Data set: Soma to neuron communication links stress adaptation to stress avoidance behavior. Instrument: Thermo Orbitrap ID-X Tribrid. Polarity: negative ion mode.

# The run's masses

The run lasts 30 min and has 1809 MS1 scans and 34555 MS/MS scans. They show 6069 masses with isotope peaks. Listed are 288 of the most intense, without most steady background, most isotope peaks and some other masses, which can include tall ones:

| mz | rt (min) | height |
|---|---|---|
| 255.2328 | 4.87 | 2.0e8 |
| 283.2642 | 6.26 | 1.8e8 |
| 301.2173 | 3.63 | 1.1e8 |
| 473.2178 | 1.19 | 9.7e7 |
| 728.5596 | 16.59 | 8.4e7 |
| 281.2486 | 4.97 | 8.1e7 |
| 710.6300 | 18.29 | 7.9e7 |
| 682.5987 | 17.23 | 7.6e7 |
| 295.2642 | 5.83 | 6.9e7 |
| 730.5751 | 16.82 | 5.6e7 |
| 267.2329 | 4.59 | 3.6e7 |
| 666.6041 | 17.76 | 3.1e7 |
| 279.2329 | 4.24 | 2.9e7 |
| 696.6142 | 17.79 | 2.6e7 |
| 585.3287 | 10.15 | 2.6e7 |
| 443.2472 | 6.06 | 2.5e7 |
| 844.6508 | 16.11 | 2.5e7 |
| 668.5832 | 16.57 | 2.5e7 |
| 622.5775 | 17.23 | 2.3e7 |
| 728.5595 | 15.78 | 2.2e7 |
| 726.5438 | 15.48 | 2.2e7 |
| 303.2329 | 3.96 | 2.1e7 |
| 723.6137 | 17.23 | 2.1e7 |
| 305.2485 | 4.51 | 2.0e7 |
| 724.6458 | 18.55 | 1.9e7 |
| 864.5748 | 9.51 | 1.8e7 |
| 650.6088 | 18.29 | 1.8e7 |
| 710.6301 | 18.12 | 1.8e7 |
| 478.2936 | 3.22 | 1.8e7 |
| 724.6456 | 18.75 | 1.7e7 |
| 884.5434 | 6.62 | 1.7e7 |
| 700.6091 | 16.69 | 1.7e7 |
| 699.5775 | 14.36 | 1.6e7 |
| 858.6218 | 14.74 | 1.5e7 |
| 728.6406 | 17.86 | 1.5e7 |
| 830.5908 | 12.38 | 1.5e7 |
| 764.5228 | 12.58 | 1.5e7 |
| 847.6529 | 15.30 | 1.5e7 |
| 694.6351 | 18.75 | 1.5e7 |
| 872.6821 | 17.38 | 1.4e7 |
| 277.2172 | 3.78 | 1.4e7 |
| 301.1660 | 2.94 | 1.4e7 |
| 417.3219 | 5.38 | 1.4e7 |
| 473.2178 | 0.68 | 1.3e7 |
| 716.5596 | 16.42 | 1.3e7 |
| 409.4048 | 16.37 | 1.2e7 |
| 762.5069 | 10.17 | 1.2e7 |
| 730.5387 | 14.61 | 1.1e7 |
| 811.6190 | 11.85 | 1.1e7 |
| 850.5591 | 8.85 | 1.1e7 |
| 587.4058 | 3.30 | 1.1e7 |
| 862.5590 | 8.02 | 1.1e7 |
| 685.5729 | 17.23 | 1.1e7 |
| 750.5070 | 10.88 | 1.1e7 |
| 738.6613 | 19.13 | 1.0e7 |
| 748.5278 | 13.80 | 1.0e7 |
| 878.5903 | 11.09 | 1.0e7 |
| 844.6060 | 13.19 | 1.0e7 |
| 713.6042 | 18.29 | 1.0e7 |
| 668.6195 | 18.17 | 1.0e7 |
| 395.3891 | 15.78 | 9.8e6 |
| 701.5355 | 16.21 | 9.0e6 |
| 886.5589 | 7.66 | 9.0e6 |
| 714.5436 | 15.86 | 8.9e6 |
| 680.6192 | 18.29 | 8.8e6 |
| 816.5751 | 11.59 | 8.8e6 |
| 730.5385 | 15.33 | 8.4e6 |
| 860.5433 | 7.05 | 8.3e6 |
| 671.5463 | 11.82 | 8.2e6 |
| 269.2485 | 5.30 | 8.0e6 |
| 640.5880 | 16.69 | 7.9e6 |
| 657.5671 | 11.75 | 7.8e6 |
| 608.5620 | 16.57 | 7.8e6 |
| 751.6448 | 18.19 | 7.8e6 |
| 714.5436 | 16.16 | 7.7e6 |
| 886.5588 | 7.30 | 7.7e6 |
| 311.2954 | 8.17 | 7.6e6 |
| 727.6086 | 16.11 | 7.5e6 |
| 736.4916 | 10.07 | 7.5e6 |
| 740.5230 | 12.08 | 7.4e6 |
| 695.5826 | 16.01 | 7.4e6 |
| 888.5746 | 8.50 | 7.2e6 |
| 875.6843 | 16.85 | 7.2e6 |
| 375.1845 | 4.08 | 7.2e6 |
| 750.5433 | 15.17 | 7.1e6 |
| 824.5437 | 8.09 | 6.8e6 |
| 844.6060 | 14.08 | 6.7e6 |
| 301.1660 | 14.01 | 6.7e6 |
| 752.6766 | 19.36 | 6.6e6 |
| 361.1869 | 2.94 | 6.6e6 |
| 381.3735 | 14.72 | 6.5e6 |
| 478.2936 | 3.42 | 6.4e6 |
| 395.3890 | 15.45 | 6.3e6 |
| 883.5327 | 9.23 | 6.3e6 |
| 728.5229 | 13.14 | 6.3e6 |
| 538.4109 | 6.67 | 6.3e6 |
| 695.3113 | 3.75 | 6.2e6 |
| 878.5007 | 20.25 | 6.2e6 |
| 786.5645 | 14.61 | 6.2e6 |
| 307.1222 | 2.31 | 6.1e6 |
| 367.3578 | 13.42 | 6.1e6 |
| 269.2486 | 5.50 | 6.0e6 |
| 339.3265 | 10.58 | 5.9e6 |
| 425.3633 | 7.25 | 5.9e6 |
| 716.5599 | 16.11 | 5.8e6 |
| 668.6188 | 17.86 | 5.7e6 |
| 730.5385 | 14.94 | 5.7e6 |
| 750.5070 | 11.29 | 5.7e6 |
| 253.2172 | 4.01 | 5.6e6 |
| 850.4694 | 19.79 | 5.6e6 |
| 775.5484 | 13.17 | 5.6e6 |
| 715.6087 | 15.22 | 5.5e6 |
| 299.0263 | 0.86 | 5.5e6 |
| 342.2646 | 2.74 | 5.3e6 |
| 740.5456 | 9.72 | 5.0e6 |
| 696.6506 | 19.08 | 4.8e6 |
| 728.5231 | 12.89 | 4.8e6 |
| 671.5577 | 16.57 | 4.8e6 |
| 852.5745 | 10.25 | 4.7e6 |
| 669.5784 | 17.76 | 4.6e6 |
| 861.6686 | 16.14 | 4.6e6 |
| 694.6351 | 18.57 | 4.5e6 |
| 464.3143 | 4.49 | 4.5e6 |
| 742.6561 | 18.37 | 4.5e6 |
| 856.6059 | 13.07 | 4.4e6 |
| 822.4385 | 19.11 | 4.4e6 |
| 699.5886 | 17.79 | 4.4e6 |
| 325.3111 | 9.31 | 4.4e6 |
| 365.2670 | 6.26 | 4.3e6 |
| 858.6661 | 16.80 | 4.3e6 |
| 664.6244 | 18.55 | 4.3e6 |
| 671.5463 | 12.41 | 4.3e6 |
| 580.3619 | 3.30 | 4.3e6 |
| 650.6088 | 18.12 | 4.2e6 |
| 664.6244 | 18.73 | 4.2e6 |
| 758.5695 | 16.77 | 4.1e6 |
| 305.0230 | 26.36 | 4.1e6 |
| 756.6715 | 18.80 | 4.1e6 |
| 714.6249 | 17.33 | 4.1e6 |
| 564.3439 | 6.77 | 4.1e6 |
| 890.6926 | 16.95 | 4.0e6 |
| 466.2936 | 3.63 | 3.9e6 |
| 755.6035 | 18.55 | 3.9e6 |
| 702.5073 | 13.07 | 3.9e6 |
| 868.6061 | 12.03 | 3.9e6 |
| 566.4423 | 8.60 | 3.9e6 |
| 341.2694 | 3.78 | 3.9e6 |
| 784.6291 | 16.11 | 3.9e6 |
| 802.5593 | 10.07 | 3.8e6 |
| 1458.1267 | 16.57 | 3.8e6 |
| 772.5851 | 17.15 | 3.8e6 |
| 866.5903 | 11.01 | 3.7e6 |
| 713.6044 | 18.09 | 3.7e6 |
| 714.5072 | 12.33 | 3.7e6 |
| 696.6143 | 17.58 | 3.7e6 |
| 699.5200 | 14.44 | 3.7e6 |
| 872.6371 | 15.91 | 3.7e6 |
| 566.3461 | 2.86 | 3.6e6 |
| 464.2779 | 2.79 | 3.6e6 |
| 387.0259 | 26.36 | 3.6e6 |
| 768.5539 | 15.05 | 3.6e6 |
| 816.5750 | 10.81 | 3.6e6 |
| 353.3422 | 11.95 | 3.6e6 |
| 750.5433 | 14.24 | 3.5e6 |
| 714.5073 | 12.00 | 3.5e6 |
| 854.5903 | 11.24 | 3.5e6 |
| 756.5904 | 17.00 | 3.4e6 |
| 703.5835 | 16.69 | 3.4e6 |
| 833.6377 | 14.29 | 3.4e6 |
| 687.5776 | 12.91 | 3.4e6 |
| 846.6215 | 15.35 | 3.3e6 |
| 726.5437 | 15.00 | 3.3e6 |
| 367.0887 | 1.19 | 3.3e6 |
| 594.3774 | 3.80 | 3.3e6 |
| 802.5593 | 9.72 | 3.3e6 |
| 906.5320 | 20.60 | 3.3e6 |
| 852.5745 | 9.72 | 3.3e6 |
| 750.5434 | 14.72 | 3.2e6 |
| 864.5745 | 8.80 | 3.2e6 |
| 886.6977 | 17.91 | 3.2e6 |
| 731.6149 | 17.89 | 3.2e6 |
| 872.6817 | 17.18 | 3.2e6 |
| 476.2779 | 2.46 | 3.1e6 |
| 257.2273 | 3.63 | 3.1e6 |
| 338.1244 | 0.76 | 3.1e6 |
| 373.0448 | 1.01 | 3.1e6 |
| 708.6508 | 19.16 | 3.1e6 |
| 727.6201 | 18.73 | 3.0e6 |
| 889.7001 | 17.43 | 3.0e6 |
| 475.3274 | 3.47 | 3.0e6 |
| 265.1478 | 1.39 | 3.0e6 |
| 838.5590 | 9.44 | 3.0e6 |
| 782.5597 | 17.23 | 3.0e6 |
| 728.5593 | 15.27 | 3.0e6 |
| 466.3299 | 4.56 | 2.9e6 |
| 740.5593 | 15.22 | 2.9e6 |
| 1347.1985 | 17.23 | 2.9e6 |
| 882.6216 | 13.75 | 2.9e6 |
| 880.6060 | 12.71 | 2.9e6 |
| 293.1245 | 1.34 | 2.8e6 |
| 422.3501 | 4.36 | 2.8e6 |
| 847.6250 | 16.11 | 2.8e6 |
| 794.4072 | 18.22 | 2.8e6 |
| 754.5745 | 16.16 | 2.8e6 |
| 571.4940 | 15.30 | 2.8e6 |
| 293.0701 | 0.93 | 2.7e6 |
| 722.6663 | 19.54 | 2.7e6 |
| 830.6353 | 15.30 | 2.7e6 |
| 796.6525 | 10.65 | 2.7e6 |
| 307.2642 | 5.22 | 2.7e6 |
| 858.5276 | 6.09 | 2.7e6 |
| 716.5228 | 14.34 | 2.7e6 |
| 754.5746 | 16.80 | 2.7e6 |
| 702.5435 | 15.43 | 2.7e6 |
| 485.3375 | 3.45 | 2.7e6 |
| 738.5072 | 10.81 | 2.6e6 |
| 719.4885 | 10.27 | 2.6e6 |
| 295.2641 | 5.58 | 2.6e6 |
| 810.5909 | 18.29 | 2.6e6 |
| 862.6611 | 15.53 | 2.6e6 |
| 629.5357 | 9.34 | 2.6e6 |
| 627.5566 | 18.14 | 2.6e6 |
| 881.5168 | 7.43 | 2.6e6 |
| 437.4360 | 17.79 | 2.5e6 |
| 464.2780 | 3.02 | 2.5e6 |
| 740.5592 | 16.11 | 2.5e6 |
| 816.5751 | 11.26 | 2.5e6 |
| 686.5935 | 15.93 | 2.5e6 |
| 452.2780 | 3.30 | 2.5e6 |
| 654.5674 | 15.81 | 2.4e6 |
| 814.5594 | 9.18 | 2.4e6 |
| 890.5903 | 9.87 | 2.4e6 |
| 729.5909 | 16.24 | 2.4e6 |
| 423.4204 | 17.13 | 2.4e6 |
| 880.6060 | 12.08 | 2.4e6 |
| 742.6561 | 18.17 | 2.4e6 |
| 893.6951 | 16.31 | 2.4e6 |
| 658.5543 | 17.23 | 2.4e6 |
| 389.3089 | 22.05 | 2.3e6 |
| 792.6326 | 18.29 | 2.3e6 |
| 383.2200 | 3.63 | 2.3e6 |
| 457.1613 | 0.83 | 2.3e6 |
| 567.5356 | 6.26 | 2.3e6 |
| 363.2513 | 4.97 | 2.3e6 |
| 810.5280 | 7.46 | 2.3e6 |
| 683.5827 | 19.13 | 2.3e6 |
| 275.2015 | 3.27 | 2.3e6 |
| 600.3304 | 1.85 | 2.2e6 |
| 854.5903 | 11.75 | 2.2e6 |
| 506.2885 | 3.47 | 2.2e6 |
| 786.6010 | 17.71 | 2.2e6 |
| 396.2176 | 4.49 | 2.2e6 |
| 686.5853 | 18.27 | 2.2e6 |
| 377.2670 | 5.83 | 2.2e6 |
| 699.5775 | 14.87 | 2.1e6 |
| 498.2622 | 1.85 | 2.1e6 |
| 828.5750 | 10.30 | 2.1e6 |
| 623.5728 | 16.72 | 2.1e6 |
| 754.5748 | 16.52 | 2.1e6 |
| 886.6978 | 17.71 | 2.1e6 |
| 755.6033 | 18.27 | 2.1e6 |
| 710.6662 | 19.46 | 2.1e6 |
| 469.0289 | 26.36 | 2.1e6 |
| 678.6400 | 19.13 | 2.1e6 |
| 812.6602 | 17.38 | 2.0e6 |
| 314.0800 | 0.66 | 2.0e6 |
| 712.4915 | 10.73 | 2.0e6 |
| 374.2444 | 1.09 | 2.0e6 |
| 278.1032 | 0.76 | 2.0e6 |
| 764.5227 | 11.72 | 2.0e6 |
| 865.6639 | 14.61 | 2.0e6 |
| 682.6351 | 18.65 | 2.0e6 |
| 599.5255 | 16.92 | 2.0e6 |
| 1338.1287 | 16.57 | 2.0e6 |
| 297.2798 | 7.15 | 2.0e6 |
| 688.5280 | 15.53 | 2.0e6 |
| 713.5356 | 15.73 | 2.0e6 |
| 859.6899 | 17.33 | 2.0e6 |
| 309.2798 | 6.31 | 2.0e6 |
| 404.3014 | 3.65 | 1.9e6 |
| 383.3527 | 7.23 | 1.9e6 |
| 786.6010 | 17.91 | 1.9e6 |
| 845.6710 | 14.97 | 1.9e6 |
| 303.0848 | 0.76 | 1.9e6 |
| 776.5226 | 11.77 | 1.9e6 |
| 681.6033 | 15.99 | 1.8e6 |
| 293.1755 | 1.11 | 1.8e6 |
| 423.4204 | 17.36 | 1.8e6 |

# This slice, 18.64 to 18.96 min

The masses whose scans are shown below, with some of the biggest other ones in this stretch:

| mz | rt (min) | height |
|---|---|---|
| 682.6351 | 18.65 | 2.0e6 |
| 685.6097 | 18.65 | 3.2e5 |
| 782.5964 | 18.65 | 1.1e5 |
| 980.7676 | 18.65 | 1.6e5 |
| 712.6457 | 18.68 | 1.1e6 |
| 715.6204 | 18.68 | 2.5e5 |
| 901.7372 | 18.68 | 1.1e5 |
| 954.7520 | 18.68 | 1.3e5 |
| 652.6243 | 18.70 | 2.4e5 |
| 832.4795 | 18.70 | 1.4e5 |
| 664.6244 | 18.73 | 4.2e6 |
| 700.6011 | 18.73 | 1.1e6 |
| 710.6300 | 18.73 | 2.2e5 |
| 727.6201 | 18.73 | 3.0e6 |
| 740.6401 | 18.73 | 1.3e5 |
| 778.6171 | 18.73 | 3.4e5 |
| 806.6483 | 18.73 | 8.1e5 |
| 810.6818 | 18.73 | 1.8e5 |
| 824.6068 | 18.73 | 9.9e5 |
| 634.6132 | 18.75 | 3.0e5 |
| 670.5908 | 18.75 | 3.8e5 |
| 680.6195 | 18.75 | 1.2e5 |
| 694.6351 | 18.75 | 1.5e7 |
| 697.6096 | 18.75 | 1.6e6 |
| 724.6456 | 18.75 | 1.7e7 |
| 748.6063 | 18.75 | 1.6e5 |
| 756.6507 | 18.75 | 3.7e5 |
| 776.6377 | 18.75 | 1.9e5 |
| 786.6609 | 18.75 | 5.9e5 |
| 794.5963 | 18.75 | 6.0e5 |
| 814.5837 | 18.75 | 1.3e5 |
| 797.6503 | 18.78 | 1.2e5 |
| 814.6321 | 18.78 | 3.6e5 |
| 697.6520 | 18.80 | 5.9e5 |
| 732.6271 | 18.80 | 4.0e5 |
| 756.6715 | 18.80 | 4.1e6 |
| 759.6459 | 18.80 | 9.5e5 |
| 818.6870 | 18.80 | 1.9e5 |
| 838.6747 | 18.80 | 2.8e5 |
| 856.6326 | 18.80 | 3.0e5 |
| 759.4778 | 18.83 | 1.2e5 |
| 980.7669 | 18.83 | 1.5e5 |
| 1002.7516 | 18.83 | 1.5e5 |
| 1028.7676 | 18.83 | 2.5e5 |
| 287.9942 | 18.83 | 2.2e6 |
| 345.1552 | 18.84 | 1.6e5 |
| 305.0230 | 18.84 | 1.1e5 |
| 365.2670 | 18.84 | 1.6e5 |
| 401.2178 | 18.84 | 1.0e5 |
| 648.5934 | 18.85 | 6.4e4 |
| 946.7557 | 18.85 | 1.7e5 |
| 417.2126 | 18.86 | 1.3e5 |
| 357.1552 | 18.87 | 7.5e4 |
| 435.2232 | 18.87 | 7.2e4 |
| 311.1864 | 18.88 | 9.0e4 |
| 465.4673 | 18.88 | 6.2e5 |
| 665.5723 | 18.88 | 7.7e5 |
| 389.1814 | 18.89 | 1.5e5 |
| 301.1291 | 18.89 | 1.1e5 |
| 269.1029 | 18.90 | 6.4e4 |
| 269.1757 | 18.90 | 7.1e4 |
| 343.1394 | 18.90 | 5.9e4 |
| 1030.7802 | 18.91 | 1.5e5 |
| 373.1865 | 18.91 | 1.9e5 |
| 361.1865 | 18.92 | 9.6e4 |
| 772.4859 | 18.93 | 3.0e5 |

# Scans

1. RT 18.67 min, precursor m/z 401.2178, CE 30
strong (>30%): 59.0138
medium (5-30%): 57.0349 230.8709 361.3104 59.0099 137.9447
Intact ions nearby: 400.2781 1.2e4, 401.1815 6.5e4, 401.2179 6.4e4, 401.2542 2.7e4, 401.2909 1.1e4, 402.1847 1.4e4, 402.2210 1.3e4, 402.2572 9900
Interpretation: Ion formula probably C20H33O8-. The spectrum may be mixed.
Annotated peaks:
m/z 57.0349 C3H5O-
m/z 59.0138 C2H3O2-

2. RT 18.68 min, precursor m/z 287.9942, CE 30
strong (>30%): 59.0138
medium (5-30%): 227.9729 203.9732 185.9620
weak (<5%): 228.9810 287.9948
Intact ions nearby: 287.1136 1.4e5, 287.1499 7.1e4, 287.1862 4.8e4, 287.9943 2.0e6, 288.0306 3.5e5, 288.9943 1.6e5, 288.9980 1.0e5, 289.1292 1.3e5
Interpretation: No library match. Tentative formulas, best first: C8H8N3O5P2- 0.68. The first would be C8H9N3O5P2 as [M-H]-. Assuming C8H8N3O5P2-: peaks explained: 227.9729 C6H4N3O3P2-, 203.9732 C4H4N3O3P2-, 59.0138 C2H3O2-. Neutral losses: C2H4O2 to 227.9729.

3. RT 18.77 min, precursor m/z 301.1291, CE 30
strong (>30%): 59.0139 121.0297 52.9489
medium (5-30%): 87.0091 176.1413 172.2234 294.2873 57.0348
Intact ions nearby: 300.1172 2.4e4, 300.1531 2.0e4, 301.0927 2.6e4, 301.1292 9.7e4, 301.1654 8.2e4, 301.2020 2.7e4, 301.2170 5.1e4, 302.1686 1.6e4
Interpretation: Ion formula probably C14H21O7-. The spectrum may be mixed.
Annotated peaks:
m/z 57.0348 C3H5O-
m/z 59.0139 C2H3O2-
m/z 87.0091 C3H3O3-
m/z 121.0297 C7H5O2- (C7H16O5 lost)

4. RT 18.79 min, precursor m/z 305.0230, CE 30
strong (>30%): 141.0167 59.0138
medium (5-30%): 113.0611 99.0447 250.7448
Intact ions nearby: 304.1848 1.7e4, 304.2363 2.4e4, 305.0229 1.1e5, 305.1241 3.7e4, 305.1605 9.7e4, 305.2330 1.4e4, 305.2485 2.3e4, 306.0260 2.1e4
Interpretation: Likely salt cluster ion: C8H12O8Na3-. The spectrum may be mixed.

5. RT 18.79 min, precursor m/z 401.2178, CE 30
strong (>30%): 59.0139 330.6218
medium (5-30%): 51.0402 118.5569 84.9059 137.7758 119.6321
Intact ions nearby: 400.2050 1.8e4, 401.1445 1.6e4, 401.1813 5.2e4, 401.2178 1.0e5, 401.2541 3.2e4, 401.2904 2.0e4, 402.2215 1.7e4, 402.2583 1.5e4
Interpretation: Ion formula probably C20H33O8-. Much of the strong signal is not assigned to this ion. The spectrum may be mixed.

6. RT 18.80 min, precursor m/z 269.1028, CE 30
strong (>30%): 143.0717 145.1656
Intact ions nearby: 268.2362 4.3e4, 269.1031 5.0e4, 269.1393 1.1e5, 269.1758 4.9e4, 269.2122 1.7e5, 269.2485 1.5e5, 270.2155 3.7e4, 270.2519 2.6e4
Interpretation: Ion formula probably C13H17O6-. This ion alone may not settle the call. The spectrum may be mixed.
Annotated peaks:
m/z 143.0717 C7H11O3- (C6H6O3 lost)

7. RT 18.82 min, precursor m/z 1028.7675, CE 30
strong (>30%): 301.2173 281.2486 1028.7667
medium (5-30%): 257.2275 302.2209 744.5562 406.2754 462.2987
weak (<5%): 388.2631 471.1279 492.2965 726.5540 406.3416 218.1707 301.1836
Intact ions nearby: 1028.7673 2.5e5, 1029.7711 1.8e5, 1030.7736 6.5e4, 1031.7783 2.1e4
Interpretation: Likely formula C61H108NO9P ([M-H]-, ion C61H107NO9P-).
Annotated peaks:
m/z 257.2275 C19H29-
m/z 281.2486 C18H33O2-
m/z 301.2173 C20H29O2-
m/z 406.2754 C27H36NO2-
m/z 462.2987 C23H45NO6P-
m/z 744.5562 C41H79NO8P-
m/z 1028.7667 precursor

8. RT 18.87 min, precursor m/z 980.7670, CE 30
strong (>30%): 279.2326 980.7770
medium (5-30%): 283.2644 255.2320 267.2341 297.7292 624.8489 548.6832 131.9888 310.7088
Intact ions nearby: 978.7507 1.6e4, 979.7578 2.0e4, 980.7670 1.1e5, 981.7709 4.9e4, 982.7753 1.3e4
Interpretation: Ion formula probably C57H107NO9P-.
Annotated peaks:
m/z 255.2320 C16H31O2-
m/z 279.2326 C18H31O2-
m/z 283.2644 C18H35O2-
m/z 980.7770 precursor

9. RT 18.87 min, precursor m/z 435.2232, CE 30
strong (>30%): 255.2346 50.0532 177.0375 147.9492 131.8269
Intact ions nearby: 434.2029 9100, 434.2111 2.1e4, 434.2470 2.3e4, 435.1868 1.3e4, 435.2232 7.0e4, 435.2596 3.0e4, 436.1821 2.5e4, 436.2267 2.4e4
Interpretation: Ion formula probably C20H35O10-. This ion alone may not settle the call. Much of the strong signal is not assigned to this ion.

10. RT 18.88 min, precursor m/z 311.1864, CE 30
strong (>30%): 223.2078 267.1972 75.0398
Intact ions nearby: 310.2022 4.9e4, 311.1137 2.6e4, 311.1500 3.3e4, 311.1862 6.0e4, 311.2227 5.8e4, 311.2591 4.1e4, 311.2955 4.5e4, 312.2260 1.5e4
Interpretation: Ion formula probably C17H27O5-. The spectrum may be mixed.

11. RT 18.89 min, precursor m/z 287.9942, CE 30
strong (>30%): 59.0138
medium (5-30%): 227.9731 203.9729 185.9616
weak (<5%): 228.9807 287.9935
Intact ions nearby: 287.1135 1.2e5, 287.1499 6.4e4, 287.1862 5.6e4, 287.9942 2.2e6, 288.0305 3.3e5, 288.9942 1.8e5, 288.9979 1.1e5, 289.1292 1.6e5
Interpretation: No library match. Tentative formulas, best first: C8H8N3O5P2- 0.39. Neutral losses: C2H4O2 to 227.9731.

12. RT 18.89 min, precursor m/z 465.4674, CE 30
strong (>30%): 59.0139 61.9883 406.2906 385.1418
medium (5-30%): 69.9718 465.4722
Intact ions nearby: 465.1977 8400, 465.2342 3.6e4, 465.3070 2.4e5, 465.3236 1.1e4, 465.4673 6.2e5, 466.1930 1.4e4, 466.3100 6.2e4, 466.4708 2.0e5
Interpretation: Ion formula probably C31H61O2-. Much of the strong signal is not assigned to this ion.

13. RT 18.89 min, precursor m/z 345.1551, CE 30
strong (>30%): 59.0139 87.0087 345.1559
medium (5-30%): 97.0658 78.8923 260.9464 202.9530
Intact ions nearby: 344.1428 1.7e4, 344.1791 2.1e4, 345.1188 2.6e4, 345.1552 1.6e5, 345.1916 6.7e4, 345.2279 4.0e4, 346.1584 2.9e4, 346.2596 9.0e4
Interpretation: Ion formula probably C16H25O8-.
Annotated peaks:
m/z 59.0139 C2H3O2-
m/z 87.0087 C3H3O3-
m/z 97.0658 C6H9O-
m/z 345.1559 precursor

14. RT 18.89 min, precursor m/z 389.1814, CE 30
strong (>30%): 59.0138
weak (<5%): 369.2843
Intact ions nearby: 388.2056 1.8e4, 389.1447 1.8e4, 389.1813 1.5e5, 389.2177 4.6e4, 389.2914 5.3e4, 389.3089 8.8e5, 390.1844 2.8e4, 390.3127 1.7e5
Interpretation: Ion formula probably C18H29O9-. The spectrum may be mixed.
Annotated peaks:
m/z 59.0138 C2H3O2-

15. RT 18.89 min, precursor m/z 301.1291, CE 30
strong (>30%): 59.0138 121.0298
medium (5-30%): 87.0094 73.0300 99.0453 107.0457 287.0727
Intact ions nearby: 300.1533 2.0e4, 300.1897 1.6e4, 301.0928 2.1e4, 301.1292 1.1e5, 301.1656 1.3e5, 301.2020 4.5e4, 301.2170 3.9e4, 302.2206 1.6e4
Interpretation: Ion formula probably C14H21O7-. The spectrum may be mixed.
Annotated peaks:
m/z 59.0138 C2H3O2-
m/z 73.0300 C3H5O2-
m/z 87.0094 C3H3O3-
m/z 99.0453 C5H7O2-
m/z 121.0298 C7H5O2- (C7H16O5 lost)

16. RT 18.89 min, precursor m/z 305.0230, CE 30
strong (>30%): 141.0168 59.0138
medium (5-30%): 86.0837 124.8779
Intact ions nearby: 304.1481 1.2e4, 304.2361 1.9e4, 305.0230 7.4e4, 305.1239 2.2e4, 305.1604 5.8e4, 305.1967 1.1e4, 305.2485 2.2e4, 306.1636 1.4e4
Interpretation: Likely salt cluster ion: C8H12O8Na3-. This scan alone may not settle the call. The spectrum may be mixed.

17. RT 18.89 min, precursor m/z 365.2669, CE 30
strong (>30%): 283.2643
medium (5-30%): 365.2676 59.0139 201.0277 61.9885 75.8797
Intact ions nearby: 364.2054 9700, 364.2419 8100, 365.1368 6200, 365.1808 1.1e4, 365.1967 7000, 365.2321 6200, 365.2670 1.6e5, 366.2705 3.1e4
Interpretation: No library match. Tentative formulas, best first: C20H36F3O2- 0.11.

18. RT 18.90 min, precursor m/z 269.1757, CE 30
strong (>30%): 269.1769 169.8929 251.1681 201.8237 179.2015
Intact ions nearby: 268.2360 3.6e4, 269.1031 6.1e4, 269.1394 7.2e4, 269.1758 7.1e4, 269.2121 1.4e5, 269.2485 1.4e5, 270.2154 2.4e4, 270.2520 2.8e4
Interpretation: Ion formula probably C15H25O4-. The spectrum may be mixed.

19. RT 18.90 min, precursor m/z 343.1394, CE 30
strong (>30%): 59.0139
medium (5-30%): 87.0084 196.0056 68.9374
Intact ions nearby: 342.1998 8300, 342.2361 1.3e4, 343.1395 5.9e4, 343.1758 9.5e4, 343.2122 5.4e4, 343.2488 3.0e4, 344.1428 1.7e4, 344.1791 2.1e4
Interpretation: Ion formula probably C16H23O8-. The spectrum may be mixed.
Annotated peaks:
m/z 59.0139 C2H3O2-
m/z 87.0084 C3H3O3-

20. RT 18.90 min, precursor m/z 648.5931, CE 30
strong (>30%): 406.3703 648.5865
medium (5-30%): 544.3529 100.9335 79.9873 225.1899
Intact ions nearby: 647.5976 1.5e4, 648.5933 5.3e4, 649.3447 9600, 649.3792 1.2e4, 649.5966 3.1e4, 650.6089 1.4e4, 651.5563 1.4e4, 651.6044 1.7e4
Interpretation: Ion formula probably C41H78NO4-. This scan alone may not settle the call.

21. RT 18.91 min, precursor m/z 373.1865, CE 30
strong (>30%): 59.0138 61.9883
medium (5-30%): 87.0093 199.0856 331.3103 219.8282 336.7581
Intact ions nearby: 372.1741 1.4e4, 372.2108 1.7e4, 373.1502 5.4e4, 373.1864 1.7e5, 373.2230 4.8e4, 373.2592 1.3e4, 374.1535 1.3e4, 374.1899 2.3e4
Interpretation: Composition C18H29O8-; not identified further. This scan alone may not settle the call.
Annotated peaks:
m/z 59.0138 C2H3O2-
m/z 87.0093 C3H3O3-

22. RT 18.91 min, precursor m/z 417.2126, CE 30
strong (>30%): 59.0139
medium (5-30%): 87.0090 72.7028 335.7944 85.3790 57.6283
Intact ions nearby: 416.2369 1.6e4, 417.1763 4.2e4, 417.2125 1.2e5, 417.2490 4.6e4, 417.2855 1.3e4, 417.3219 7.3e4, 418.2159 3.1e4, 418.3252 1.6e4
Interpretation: Ion formula probably C20H33O9-. The spectrum may be mixed.
Annotated peaks:
m/z 59.0139 C2H3O2-
m/z 87.0090 C3H3O3-

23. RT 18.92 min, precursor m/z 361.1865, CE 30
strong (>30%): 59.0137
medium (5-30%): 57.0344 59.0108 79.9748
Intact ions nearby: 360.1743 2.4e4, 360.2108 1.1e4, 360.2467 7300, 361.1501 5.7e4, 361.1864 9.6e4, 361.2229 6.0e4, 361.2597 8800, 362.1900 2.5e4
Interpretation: Ion formula probably C17H29O8-. The spectrum may be mixed.
Annotated peaks:
m/z 57.0344 C3H5O-
m/z 59.0137 C2H3O2-

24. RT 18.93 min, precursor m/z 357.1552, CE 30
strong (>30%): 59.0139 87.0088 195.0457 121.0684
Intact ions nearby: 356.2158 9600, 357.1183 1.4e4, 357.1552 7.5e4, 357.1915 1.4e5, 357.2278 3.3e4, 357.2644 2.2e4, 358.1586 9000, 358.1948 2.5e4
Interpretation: Composition C17H25O8-; not identified further. This scan alone may not settle the call. The spectrum may be mixed.
Annotated peaks:
m/z 59.0139 C2H3O2-
m/z 87.0088 C3H3O3-
m/z 195.0457 C13H7O2-

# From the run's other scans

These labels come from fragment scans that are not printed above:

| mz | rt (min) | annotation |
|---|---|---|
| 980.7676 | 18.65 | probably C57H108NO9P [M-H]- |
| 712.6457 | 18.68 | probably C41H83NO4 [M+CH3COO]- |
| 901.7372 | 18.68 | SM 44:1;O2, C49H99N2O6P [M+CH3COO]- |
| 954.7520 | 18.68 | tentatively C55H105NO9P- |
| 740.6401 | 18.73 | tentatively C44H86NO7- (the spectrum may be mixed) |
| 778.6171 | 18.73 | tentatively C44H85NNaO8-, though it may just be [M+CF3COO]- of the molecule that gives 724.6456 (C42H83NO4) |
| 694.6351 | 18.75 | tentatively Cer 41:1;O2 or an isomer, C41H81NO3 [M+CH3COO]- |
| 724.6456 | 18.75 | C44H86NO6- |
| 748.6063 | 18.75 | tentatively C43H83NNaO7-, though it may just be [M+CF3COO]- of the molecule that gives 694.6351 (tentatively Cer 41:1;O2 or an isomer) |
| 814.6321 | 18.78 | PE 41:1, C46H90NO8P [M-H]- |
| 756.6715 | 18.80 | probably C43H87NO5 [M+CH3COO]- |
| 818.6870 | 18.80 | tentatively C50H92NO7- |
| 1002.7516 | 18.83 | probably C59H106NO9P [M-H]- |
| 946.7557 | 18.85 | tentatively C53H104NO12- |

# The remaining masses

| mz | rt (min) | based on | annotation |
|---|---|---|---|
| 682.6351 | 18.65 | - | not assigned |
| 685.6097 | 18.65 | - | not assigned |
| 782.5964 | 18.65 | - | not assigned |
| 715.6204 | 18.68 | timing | probably [M+NO3]- of the molecule that gives 712.6457 (C41H83NO4) |
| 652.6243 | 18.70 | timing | probably [M-H]- of the molecule that gives 712.6457 (C41H83NO4) |
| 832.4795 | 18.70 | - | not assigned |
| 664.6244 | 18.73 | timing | probably [M-H]- of the molecule that gives 724.6456 (C42H83NO4) |
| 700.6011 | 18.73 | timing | probably [M+Cl]- of the molecule that gives 724.6456 (C42H83NO4) |
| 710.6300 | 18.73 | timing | probably [M+HCOO]- of the molecule that gives 724.6456 (C42H83NO4) |
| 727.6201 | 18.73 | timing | probably [M+NO3]- of the molecule that gives 724.6456 (C42H83NO4) |
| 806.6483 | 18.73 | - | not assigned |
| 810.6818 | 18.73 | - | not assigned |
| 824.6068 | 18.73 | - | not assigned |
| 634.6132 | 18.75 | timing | probably [M-H]- of the molecule that gives 694.6351 (tentatively Cer 41:1;O2 or an isomer) |
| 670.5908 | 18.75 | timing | probably [M+Cl]- of the molecule that gives 694.6351 (tentatively Cer 41:1;O2 or an isomer) |
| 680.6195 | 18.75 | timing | probably [M+HCOO]- of the molecule that gives 694.6351 (tentatively Cer 41:1;O2 or an isomer) |
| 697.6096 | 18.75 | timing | probably [M+NO3]- of the molecule that gives 694.6351 (tentatively Cer 41:1;O2 or an isomer) |
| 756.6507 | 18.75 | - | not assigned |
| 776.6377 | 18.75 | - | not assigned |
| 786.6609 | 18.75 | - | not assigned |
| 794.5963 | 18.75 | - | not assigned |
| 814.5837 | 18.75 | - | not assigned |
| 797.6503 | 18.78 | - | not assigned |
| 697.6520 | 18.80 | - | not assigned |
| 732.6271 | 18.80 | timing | probably [M+Cl]- of the molecule that gives 756.6715 (C43H87NO5) |
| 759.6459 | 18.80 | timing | probably [M+NO3]- of the molecule that gives 756.6715 (C43H87NO5) |
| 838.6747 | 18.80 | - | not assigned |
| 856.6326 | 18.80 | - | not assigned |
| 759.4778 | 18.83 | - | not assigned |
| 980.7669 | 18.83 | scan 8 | tentatively C57H107NO9P- |
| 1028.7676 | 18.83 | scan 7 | probably C61H108NO9P [M-H]- |
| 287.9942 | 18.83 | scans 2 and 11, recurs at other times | not assigned (perhaps background, or a peak's tail) |
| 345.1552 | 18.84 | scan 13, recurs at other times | tentatively C16H25O8- (perhaps background, or a peak's tail) |
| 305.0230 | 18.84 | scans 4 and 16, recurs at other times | probably a salt cluster ion (perhaps background, or a peak's tail) |
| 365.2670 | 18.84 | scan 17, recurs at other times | not assigned (perhaps background, or a peak's tail) |
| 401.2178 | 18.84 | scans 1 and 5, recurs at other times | tentatively C20H33O8- (the spectrum may be mixed) (perhaps background, or a peak's tail) |
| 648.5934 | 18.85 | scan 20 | tentatively C41H78NO4- |
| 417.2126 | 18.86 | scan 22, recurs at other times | tentatively C20H33O9- (the spectrum may be mixed) (perhaps background, or a peak's tail) |
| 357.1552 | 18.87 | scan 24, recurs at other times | probably C17H25O8- (the spectrum may be mixed) (perhaps background, or a peak's tail) |
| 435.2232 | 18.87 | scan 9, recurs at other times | tentatively C20H35O10- (the spectrum may be mixed) (perhaps background, or a peak's tail) |
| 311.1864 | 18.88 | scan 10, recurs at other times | tentatively C17H27O5- (the spectrum may be mixed) (perhaps background, or a peak's tail) |
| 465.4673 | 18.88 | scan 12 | tentatively C31H61O2- (the spectrum may be mixed) |
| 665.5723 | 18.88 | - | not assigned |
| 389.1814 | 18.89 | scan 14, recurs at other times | tentatively C18H29O9- (the spectrum may be mixed) (perhaps background, or a peak's tail) |
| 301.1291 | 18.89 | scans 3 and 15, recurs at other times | tentatively C14H21O7- (the spectrum may be mixed) (perhaps background, or a peak's tail) |
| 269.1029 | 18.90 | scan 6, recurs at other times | tentatively C13H17O6- (the spectrum may be mixed) (perhaps background, or a peak's tail) |
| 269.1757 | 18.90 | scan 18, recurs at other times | tentatively C15H25O4- (the spectrum may be mixed) (perhaps background, or a peak's tail) |
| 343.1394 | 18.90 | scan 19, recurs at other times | tentatively C16H23O8- (the spectrum may be mixed) (perhaps background, or a peak's tail) |
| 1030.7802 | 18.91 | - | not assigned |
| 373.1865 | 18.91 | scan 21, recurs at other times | probably C18H29O8- (perhaps background, or a peak's tail) |
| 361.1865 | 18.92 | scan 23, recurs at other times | tentatively C17H29O8- (the spectrum may be mixed) (perhaps background, or a peak's tail) |
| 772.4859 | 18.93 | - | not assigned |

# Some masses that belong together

- At 18.68 min, 3 masses probably come from one molecule, C41H83NO4: 712.6457 [M+CH3COO]-, 652.6243 [M-H]- and 715.6204 [M+NO3]-.
- At 18.75 min, 5 masses probably come from one molecule, tentatively Cer 41:1;O2 or an isomer (C41H81NO3): 694.6351 [M+CH3COO]-, 634.6132 [M-H]-, 680.6195 [M+HCOO]-, 670.5908 [M+Cl]- and 697.6096 [M+NO3]-.
- At 18.75 min, 5 masses probably come from one molecule, C42H83NO4: 724.6456 [M+CH3COO]-, 664.6244 [M-H]-, 710.6300 [M+HCOO]-, 700.6011 [M+Cl]- and 727.6201 [M+NO3]-.
- At 18.80 min, 3 masses probably come from one molecule, C43H87NO5: 756.6715 [M+CH3COO]-, 732.6271 [M+Cl]- and 759.6459 [M+NO3]-.